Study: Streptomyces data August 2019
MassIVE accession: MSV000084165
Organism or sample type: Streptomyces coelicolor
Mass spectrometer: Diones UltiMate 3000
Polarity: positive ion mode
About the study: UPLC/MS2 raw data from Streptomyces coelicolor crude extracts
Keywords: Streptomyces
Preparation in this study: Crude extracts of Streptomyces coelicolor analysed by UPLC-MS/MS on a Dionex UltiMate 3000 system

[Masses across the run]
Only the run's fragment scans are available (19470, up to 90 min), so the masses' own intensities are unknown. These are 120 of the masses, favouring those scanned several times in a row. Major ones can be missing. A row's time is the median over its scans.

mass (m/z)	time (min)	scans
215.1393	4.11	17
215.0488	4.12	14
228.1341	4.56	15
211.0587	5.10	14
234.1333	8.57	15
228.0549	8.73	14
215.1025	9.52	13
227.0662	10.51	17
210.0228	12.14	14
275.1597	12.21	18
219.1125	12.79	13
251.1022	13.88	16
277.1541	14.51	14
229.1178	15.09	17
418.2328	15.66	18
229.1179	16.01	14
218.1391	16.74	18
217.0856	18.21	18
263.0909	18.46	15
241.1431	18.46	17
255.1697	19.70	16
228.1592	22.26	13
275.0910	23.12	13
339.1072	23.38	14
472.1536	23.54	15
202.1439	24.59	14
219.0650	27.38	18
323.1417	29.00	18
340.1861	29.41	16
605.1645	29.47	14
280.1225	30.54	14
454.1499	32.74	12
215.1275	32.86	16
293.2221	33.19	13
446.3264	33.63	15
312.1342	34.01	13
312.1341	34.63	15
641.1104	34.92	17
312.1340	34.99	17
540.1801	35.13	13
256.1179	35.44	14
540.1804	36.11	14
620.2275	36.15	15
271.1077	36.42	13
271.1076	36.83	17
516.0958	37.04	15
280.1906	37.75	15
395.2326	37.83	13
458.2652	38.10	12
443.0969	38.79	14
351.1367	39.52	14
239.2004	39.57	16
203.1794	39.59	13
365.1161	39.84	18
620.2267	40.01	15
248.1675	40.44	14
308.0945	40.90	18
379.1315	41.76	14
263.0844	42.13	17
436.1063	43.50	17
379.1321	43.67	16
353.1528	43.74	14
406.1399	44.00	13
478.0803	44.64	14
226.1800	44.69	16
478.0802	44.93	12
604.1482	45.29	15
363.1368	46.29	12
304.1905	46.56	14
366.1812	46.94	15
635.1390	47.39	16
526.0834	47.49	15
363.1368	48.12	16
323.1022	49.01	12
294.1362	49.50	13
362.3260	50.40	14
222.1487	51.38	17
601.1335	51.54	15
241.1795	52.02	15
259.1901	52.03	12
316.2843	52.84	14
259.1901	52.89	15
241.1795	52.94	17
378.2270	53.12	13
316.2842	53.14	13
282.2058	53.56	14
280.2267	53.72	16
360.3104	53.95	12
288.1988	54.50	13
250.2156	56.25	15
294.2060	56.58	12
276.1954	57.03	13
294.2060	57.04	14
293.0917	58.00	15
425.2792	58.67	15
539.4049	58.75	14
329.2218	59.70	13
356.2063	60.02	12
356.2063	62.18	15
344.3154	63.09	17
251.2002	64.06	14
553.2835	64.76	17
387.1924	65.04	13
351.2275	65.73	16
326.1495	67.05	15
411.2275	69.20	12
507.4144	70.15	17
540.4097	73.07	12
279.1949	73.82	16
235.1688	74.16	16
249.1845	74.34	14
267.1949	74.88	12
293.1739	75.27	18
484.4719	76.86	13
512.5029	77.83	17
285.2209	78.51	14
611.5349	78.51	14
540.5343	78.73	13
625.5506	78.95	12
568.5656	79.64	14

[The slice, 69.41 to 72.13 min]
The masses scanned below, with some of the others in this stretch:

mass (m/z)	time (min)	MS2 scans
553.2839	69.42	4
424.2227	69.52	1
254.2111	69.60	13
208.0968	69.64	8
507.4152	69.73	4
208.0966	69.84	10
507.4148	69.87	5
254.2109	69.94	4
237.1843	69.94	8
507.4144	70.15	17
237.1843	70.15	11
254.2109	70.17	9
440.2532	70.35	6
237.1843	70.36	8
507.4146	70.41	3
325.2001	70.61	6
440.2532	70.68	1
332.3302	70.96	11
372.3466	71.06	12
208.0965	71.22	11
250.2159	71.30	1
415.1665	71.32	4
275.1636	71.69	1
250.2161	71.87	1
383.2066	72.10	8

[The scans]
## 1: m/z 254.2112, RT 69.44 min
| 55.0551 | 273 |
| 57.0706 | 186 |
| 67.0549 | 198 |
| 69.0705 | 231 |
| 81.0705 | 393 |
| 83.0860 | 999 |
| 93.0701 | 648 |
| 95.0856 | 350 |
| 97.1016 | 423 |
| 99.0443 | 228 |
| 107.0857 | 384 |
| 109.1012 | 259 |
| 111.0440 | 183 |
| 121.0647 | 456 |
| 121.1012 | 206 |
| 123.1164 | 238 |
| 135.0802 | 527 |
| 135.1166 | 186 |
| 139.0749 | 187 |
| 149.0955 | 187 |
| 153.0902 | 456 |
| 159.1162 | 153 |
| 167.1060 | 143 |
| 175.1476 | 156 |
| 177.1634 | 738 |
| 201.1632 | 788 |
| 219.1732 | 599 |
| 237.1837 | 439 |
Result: Ion formula C15H28NO2+; adduct and structure open.
Peaks: 237.1837 C15H25O2+ loss of NH3 | 219.1732 C15H23O+ loss of H2O + NH3 | 201.1632 C15H21+ loss of 2 H2O + NH3 | 177.1634 C13H21+ loss of C2H7NO2 | 175.1476 C13H19+ | 167.1060 C10H15O2+ loss of C5H13N | 159.1162 C12H15+ | 153.0902 C9H13O2+ | 139.0749 C8H11O2+ | 135.1166 C10H15+ | 135.0802 C9H11O+ | 123.1164 C9H15+ | 121.1012 C9H13+ | 121.0647 C8H9O+ | 111.0440 C6H7O2+ | 109.1012 C8H13+ | 107.0857 C8H11+ | 99.0443 C5H7O2+ | 97.1016 C7H13+ | 95.0856 C7H11+ | 93.0701 C7H9+ | 83.0860 C6H11+ | 81.0705 C6H9+ | 69.0705 C5H9+ | 67.0549 C5H7+ | 57.0706 C4H9+ | 55.0551 C4H7+

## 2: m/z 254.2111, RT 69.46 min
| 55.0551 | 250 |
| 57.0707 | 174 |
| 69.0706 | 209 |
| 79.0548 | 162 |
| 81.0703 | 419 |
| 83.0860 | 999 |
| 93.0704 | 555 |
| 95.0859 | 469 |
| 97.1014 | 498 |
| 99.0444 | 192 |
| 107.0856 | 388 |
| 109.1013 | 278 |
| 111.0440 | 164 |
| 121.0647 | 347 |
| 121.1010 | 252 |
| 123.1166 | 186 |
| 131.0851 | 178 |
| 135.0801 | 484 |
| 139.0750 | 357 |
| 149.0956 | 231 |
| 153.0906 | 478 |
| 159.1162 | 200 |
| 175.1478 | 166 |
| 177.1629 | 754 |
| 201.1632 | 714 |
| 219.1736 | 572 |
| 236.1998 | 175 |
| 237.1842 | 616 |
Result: Ion formula C15H28NO2+; adduct and structure open.
Peaks: 237.1842 C15H25O2+ loss of NH3 | 236.1998 C15H26NO+ loss of H2O | 219.1736 C15H23O+ loss of H2O + NH3 | 201.1632 C15H21+ loss of 2 H2O + NH3 | 177.1629 C13H21+ loss of C2H7NO2 | 175.1478 C13H19+ | 159.1162 C12H15+ | 153.0906 C9H13O2+ | 139.0750 C8H11O2+ | 135.0801 C9H11O+ | 131.0851 C10H11+ | 123.1166 C9H15+ | 121.1010 C9H13+ | 121.0647 C8H9O+ | 111.0440 C6H7O2+ | 109.1013 C8H13+ | 107.0856 C8H11+ | 99.0444 C5H7O2+ | 97.1014 C7H13+ | 95.0859 C7H11+ | 93.0704 C7H9+ | 83.0860 C6H11+ | 81.0703 C6H9+ | 79.0548 C6H7+ | 69.0706 C5H9+ | 57.0707 C4H9+ | 55.0551 C4H7+

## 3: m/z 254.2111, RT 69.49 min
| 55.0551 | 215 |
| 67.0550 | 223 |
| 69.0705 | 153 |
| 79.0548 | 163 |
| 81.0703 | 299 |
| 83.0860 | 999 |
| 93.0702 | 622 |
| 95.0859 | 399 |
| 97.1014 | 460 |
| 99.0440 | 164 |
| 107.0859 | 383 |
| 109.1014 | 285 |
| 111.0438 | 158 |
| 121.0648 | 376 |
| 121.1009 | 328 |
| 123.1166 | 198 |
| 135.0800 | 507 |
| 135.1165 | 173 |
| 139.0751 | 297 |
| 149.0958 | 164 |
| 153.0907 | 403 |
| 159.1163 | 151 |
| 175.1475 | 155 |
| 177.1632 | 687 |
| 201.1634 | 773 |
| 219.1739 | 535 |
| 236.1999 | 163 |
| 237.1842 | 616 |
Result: Ion formula C15H28NO2+; adduct and structure open.
Peaks: 237.1842 C15H25O2+ loss of NH3 | 236.1999 C15H26NO+ loss of H2O | 219.1739 C15H23O+ loss of H2O + NH3 | 201.1634 C15H21+ loss of 2 H2O + NH3 | 177.1632 C13H21+ loss of C2H7NO2 | 175.1475 C13H19+ | 159.1163 C12H15+ | 153.0907 C9H13O2+ | 139.0751 C8H11O2+ | 135.1165 C10H15+ | 135.0800 C9H11O+ | 123.1166 C9H15+ | 121.1009 C9H13+ | 121.0648 C8H9O+ | 111.0438 C6H7O2+ | 109.1014 C8H13+ | 107.0859 C8H11+ | 99.0440 C5H7O2+ | 97.1014 C7H13+ | 95.0859 C7H11+ | 93.0702 C7H9+ | 83.0860 C6H11+ | 81.0703 C6H9+ | 79.0548 C6H7+ | 69.0705 C5H9+ | 67.0550 C5H7+ | 55.0551 C4H7+

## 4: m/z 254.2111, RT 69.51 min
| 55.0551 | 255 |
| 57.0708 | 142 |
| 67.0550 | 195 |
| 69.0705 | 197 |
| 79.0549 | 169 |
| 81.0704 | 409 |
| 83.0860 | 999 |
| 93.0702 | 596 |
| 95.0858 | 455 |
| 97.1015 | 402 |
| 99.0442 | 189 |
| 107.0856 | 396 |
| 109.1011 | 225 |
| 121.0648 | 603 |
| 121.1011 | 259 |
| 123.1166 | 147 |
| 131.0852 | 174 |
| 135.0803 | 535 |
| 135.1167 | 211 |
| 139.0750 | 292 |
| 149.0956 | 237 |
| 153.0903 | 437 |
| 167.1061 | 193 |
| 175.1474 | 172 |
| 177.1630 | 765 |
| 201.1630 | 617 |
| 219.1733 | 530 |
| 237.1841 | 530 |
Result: Ion formula C15H28NO2+; adduct and structure open.
Peaks: 237.1841 C15H25O2+ loss of NH3 | 219.1733 C15H23O+ loss of H2O + NH3 | 201.1630 C15H21+ loss of 2 H2O + NH3 | 177.1630 C13H21+ loss of C2H7NO2 | 175.1474 C13H19+ | 167.1061 C10H15O2+ loss of C5H13N | 153.0903 C9H13O2+ | 139.0750 C8H11O2+ | 135.1167 C10H15+ | 135.0803 C9H11O+ | 131.0852 C10H11+ | 123.1166 C9H15+ | 121.1011 C9H13+ | 121.0648 C8H9O+ | 109.1011 C8H13+ | 107.0856 C8H11+ | 99.0442 C5H7O2+ | 97.1015 C7H13+ | 95.0858 C7H11+ | 93.0702 C7H9+ | 83.0860 C6H11+ | 81.0704 C6H9+ | 79.0549 C6H7+ | 69.0705 C5H9+ | 67.0550 C5H7+ | 57.0708 C4H9+ | 55.0551 C4H7+

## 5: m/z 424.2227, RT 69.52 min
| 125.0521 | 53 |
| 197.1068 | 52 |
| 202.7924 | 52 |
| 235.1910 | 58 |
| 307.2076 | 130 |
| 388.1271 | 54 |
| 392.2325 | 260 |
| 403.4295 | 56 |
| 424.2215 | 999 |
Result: Ion C24H30N3O4+, likely [M+H]+ of C24H29N3O4; structure open.

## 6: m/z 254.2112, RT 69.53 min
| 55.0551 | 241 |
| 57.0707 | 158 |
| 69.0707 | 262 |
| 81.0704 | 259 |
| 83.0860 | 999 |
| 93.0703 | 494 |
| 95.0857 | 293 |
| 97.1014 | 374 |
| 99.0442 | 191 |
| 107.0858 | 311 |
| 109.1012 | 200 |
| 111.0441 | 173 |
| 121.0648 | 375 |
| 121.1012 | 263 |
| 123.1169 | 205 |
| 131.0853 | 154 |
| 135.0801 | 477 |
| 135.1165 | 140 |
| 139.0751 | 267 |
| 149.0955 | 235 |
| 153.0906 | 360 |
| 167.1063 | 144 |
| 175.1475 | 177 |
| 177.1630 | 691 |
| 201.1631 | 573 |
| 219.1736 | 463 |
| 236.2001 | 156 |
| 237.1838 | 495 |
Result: Ion formula C15H28NO2+; adduct and structure open.
Peaks: 237.1838 C15H25O2+ loss of NH3 | 236.2001 C15H26NO+ loss of H2O | 219.1736 C15H23O+ loss of H2O + NH3 | 201.1631 C15H21+ loss of 2 H2O + NH3 | 177.1630 C13H21+ loss of C2H7NO2 | 175.1475 C13H19+ | 167.1063 C10H15O2+ loss of C5H13N | 153.0906 C9H13O2+ | 139.0751 C8H11O2+ | 135.1165 C10H15+ | 135.0801 C9H11O+ | 131.0853 C10H11+ | 123.1169 C9H15+ | 121.1012 C9H13+ | 121.0648 C8H9O+ | 111.0441 C6H7O2+ | 109.1012 C8H13+ | 107.0858 C8H11+ | 99.0442 C5H7O2+ | 97.1014 C7H13+ | 95.0857 C7H11+ | 93.0703 C7H9+ | 83.0860 C6H11+ | 81.0704 C6H9+ | 69.0707 C5H9+ | 57.0707 C4H9+ | 55.0551 C4H7+

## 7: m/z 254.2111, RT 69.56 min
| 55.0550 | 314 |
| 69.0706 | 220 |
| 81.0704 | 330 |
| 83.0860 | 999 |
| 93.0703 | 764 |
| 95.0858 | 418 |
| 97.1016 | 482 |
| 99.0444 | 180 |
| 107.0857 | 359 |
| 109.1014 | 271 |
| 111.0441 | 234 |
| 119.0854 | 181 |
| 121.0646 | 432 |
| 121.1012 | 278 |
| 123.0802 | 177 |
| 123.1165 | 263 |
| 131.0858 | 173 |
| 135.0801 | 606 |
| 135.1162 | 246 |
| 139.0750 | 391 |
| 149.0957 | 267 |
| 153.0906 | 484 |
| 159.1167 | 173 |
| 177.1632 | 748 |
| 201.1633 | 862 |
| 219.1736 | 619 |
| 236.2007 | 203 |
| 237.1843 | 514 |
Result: Ion formula C15H28NO2+; adduct and structure open.
Peaks: 237.1843 C15H25O2+ loss of NH3 | 236.2007 C15H26NO+ loss of H2O | 219.1736 C15H23O+ loss of H2O + NH3 | 201.1633 C15H21+ loss of 2 H2O + NH3 | 177.1632 C13H21+ loss of C2H7NO2 | 159.1167 C12H15+ | 153.0906 C9H13O2+ | 139.0750 C8H11O2+ | 135.1162 C10H15+ | 135.0801 C9H11O+ | 131.0858 C10H11+ | 123.1165 C9H15+ | 123.0802 C8H11O+ | 121.1012 C9H13+ | 121.0646 C8H9O+ | 119.0854 C9H11+ | 111.0441 C6H7O2+ | 109.1014 C8H13+ | 107.0857 C8H11+ | 99.0444 C5H7O2+ | 97.1016 C7H13+ | 95.0858 C7H11+ | 93.0703 C7H9+ | 83.0860 C6H11+ | 81.0704 C6H9+ | 69.0706 C5H9+ | 55.0550 C4H7+

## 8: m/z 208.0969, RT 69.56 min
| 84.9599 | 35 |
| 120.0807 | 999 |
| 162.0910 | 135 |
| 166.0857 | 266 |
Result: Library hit: N-acetylphenylalanine; C11H13NO3; [M+H]+; CC(=O)NC(Cc1ccccc1)C(=O)O.
Peaks: 166.0857 C9H12NO2+ loss of C2H2O | 162.0910 C10H12NO+ loss of CH2O2 | 120.0807 C8H10N+ phenylalanine immonium

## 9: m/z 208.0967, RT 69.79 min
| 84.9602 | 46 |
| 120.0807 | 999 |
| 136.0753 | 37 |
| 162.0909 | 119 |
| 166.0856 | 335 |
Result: [M+H]+ of C11H13NO3; best candidate, uncertain: N-acetylphenylalanine, CC(=O)NC(Cc1ccccc1)C(=O)O.
Possible structures for C11H13NO3 [M+H]+ (probability): N-acetylphenylalanine, CC(=O)NC(Cc1ccccc1)C(=O)O (0.61) | none of these (0.39)
Peaks: 166.0856 C9H12NO2+ loss of C2H2O | 162.0909 C10H12NO+ loss of CH2O2 | 120.0807 C8H10N+ loss of C3H4O3

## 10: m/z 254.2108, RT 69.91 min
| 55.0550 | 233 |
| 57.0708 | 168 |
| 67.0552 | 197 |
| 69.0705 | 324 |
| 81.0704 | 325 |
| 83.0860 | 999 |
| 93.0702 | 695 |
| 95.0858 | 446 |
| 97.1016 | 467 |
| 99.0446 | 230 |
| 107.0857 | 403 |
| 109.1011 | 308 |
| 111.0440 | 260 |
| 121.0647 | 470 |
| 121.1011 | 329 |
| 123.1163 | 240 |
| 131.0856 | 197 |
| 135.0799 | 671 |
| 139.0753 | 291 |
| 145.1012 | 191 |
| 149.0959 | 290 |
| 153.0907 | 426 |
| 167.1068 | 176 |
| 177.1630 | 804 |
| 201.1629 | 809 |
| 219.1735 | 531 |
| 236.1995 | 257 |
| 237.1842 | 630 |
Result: Ion formula C15H28NO2+; adduct and structure open.
Peaks: 237.1842 C15H25O2+ loss of NH3 | 236.1995 C15H26NO+ loss of H2O | 219.1735 C15H23O+ loss of H2O + NH3 | 201.1629 C15H21+ loss of 2 H2O + NH3 | 177.1630 C13H21+ loss of C2H7NO2 | 167.1068 C10H15O2+ loss of C5H13N | 153.0907 C9H13O2+ | 139.0753 C8H11O2+ | 135.0799 C9H11O+ | 131.0856 C10H11+ | 123.1163 C9H15+ | 121.1011 C9H13+ | 121.0647 C8H9O+ | 111.0440 C6H7O2+ | 109.1011 C8H13+ | 107.0857 C8H11+ | 99.0446 C5H7O2+ | 97.1016 C7H13+ | 95.0858 C7H11+ | 93.0702 C7H9+ | 83.0860 C6H11+ | 81.0704 C6H9+ | 69.0705 C5H9+ | 55.0550 C4H7+

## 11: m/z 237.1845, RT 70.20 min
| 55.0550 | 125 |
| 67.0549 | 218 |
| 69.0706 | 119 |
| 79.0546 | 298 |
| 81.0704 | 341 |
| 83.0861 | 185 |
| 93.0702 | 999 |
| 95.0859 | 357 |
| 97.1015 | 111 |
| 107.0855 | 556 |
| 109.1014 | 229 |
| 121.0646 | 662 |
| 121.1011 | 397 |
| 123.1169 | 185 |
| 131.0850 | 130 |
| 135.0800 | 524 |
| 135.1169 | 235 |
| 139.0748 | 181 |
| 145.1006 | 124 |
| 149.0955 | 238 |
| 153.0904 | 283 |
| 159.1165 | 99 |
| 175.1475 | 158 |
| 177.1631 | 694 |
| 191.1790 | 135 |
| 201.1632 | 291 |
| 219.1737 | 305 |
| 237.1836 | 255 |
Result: Ion formula C15H25O2+; adduct and structure open.
Peaks: 237.1836 precursor | 219.1737 C15H23O+ loss of H2O | 201.1632 C15H21+ loss of 2 H2O | 191.1790 C14H23+ loss of CH2O2 | 177.1631 C13H21+ loss of C2H4O2 | 175.1475 C13H19+ loss of C2H6O2 | 159.1165 C12H15+ | 153.0904 C9H13O2+ loss of C6H12 | 149.0955 C10H13O+ loss of C5H12O | 139.0748 C8H11O2+ loss of C7H14 | 135.1169 C10H15+ | 135.0800 C9H11O+ | 123.1169 C9H15+ | 121.1011 C9H13+ | 121.0646 C8H9O+ | 109.1014 C8H13+ | 107.0855 C8H11+ | 97.1015 C7H13+ | 95.0859 C7H11+ | 93.0702 C7H9+ | 83.0861 C6H11+ | 81.0704 C6H9+ | 79.0546 C6H7+ | 69.0706 C5H9+ | 67.0549 C5H7+ | 55.0550 C4H7+

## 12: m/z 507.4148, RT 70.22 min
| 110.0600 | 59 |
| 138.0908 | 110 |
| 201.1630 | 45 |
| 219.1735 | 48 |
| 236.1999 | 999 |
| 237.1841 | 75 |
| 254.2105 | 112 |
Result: Tentative composition C30H55N2O4+.
Peaks: 254.2105 C15H28NO2+ | 237.1841 C15H25O2+ | 236.1999 C15H26NO+ | 219.1735 C15H23O+ | 201.1630 C15H21+ | 138.0908 C8H12NO+ | 110.0600 C6H8NO+

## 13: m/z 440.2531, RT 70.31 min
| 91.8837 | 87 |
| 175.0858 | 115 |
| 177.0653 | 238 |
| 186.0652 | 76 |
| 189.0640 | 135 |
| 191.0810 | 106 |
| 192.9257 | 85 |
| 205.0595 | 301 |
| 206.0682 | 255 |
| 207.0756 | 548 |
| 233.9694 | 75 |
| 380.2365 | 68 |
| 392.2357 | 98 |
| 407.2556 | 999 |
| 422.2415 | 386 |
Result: Precursor loses H2O to 422.2415. Tentative formulas, best first: C21H40NNaO5P+ 0.13. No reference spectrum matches.

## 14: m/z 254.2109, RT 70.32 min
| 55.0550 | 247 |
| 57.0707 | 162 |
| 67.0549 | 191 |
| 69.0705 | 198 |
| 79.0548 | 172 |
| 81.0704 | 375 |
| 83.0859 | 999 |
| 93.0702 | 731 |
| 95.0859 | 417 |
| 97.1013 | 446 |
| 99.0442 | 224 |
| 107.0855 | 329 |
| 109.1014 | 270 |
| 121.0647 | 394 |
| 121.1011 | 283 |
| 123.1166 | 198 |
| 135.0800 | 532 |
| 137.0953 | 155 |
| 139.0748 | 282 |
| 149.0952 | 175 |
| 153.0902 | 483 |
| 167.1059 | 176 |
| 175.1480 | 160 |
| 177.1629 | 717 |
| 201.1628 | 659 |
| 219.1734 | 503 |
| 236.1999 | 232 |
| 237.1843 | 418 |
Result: Ion formula C15H28NO2+; adduct and structure open.
Peaks: 237.1843 C15H25O2+ loss of NH3 | 236.1999 C15H26NO+ loss of H2O | 219.1734 C15H23O+ loss of H2O + NH3 | 201.1628 C15H21+ loss of 2 H2O + NH3 | 177.1629 C13H21+ loss of C2H7NO2 | 175.1480 C13H19+ | 167.1059 C10H15O2+ loss of C5H13N | 153.0902 C9H13O2+ | 139.0748 C8H11O2+ | 137.0953 C9H13O+ | 135.0800 C9H11O+ | 123.1166 C9H15+ | 121.1011 C9H13+ | 121.0647 C8H9O+ | 109.1014 C8H13+ | 107.0855 C8H11+ | 99.0442 C5H7O2+ | 97.1013 C7H13+ | 95.0859 C7H11+ | 93.0702 C7H9+ | 83.0859 C6H11+ | 81.0704 C6H9+ | 79.0548 C6H7+ | 69.0705 C5H9+ | 67.0549 C5H7+ | 57.0707 C4H9+ | 55.0550 C4H7+

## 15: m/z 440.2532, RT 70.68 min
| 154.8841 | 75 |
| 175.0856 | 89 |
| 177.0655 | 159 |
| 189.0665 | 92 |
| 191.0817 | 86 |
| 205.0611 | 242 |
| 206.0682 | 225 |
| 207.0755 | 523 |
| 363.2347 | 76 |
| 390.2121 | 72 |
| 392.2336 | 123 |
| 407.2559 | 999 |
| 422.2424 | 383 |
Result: Precursor loses H2O to 422.2424. Tentative formulas, best first: C25H34N3O4+ 0.76. Top candidate: [M+H]+ of C25H33N3O4. Under C25H34N3O4+: assigned product ions: 422.2424 C25H32N3O3+, 392.2336 C24H30N3O2+, 207.0755 C10H11N2O3+, 205.0611 C10H9N2O3+, 191.0817 C10H11N2O2+, 189.0665 C10H9N2O2+, 177.0655 C9H9N2O2+, 175.0856 C10H11N2O+. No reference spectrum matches.

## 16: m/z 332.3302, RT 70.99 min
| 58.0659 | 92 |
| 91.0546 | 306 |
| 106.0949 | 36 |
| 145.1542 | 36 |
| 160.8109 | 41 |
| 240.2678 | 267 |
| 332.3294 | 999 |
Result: Benzyl-dimethyl-tetradecylammonium, CCCCCCCCCCCCCC[N+](C)(C)Cc1ccccc1 or a close isomer (C23H42N, [M]+). Class: Benzene and substituted derivatives.
Peaks: 332.3294 precursor | 240.2678 C16H34N+ loss of C7H8 | 91.0546 C7H7+ | 58.0659 C3H8N+

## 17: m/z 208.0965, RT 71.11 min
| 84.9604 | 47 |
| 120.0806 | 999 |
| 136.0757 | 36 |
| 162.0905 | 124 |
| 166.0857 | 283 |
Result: [M+H]+ of C11H13NO3; best candidate, uncertain: N-acetylphenylalanine, CC(=O)NC(Cc1ccccc1)C(=O)O.
Possible structures for C11H13NO3 [M+H]+ (probability): N-acetylphenylalanine, CC(=O)NC(Cc1ccccc1)C(=O)O (0.61) | none of these (0.39)
Peaks: 166.0857 C9H12NO2+ loss of C2H2O | 162.0905 C10H12NO+ loss of CH2O2 | 120.0806 C8H10N+ loss of C3H4O3

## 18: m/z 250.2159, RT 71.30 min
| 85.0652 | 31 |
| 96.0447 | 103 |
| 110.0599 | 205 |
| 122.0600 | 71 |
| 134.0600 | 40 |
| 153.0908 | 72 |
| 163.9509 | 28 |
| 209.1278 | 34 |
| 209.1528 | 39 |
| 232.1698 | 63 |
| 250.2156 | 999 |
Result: Ion C16H28NO+, likely [M+H]+ of C16H27NO; structure open.
Peaks: 250.2156 precursor | 122.0600 C7H8NO+ | 110.0599 C6H8NO+ | 96.0447 C5H6NO+ | 85.0652 C5H9O+

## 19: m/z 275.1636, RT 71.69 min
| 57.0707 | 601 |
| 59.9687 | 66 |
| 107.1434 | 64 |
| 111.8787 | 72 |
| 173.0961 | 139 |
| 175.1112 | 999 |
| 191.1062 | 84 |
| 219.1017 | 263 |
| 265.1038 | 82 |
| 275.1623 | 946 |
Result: Tentative composition C17H23O3+.
Peaks: 275.1623 precursor | 219.1017 C13H15O3+ loss of C4H8 | 191.1062 C12H15O2+ loss of C5H8O | 175.1112 C12H15O+ | 173.0961 C12H13O+ | 57.0707 C4H9+

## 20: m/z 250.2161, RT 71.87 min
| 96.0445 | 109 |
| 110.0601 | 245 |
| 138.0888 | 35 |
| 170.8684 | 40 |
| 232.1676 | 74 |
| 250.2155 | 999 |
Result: Ion C16H28NO+, likely [M+H]+ of C16H27NO; structure open.
Peaks: 250.2155 precursor | 110.0601 C6H8NO+ | 96.0445 C5H6NO+

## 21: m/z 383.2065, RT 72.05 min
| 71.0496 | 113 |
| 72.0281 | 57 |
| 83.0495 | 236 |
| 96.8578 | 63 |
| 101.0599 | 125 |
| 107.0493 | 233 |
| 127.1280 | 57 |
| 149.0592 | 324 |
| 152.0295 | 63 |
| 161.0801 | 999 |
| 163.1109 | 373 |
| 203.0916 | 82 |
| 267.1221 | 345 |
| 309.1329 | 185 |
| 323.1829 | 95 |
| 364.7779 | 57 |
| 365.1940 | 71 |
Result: Ion C20H31O7+, likely [M+H]+ of C20H30O7; structure open.
Possible structures for C20H30O7 [M+H]+ (probability): CC(=O)OCC(CO)(CO)COC(=O)CCc1ccc(O)c(C(C)(C)C)c1 (in silico) (0.14) | none of these (0.86)
Peaks: 365.1940 C20H29O6+ loss of H2O | 323.1829 C18H27O5+ loss of C2H4O2 | 309.1329 C16H21O6+ loss of C4H10O | 267.1221 C14H19O5+ | 203.0916 C9H15O5+ | 163.1109 C11H15O+ | 161.0801 C7H13O4+ | 149.0592 C9H9O2+ | 107.0493 C7H7O+ | 101.0599 C5H9O2+ | 83.0495 C5H7O+ | 71.0496 C4H7O+

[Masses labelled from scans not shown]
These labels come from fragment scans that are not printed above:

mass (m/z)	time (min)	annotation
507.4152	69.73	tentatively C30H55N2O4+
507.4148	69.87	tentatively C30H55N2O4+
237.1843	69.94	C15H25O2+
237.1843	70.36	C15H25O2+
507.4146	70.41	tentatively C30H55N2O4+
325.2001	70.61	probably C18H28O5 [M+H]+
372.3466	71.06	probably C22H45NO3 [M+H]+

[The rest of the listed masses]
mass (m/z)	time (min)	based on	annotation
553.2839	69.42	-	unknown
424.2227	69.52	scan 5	probably C24H29N3O4 [M+H]+
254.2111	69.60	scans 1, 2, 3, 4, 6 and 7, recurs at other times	C15H28NO2+ (perhaps background, or a peak's tail)
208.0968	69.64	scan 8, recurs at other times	putatively N-acetylphenylalanine, C11H13NO3 [M+H]+ (perhaps background, or a peak's tail)
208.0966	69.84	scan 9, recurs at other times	tentatively N-acetylphenylalanine, C11H13NO3 [M+H]+ (perhaps background, or a peak's tail)
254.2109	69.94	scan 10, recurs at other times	C15H28NO2+ (perhaps background, or a peak's tail)
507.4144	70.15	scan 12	tentatively C30H55N2O4+
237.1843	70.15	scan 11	C15H25O2+
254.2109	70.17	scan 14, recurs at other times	C15H28NO2+ (perhaps background, or a peak's tail)
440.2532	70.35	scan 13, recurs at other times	unknown (perhaps background, or a peak's tail)
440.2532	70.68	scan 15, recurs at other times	unknown (perhaps background, or a peak's tail)
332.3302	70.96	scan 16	Benzyl-dimethyl-tetradecylammonium or an isomer, C23H42N [M]+, usually a lab contaminant
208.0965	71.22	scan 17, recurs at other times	tentatively N-acetylphenylalanine, C11H13NO3 [M+H]+ (perhaps background, or a peak's tail)
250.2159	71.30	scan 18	probably C16H27NO [M+H]+
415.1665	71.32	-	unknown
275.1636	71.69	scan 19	tentatively C17H23O3+
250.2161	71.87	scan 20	probably C16H27NO [M+H]+
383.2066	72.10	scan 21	probably C20H30O7 [M+H]+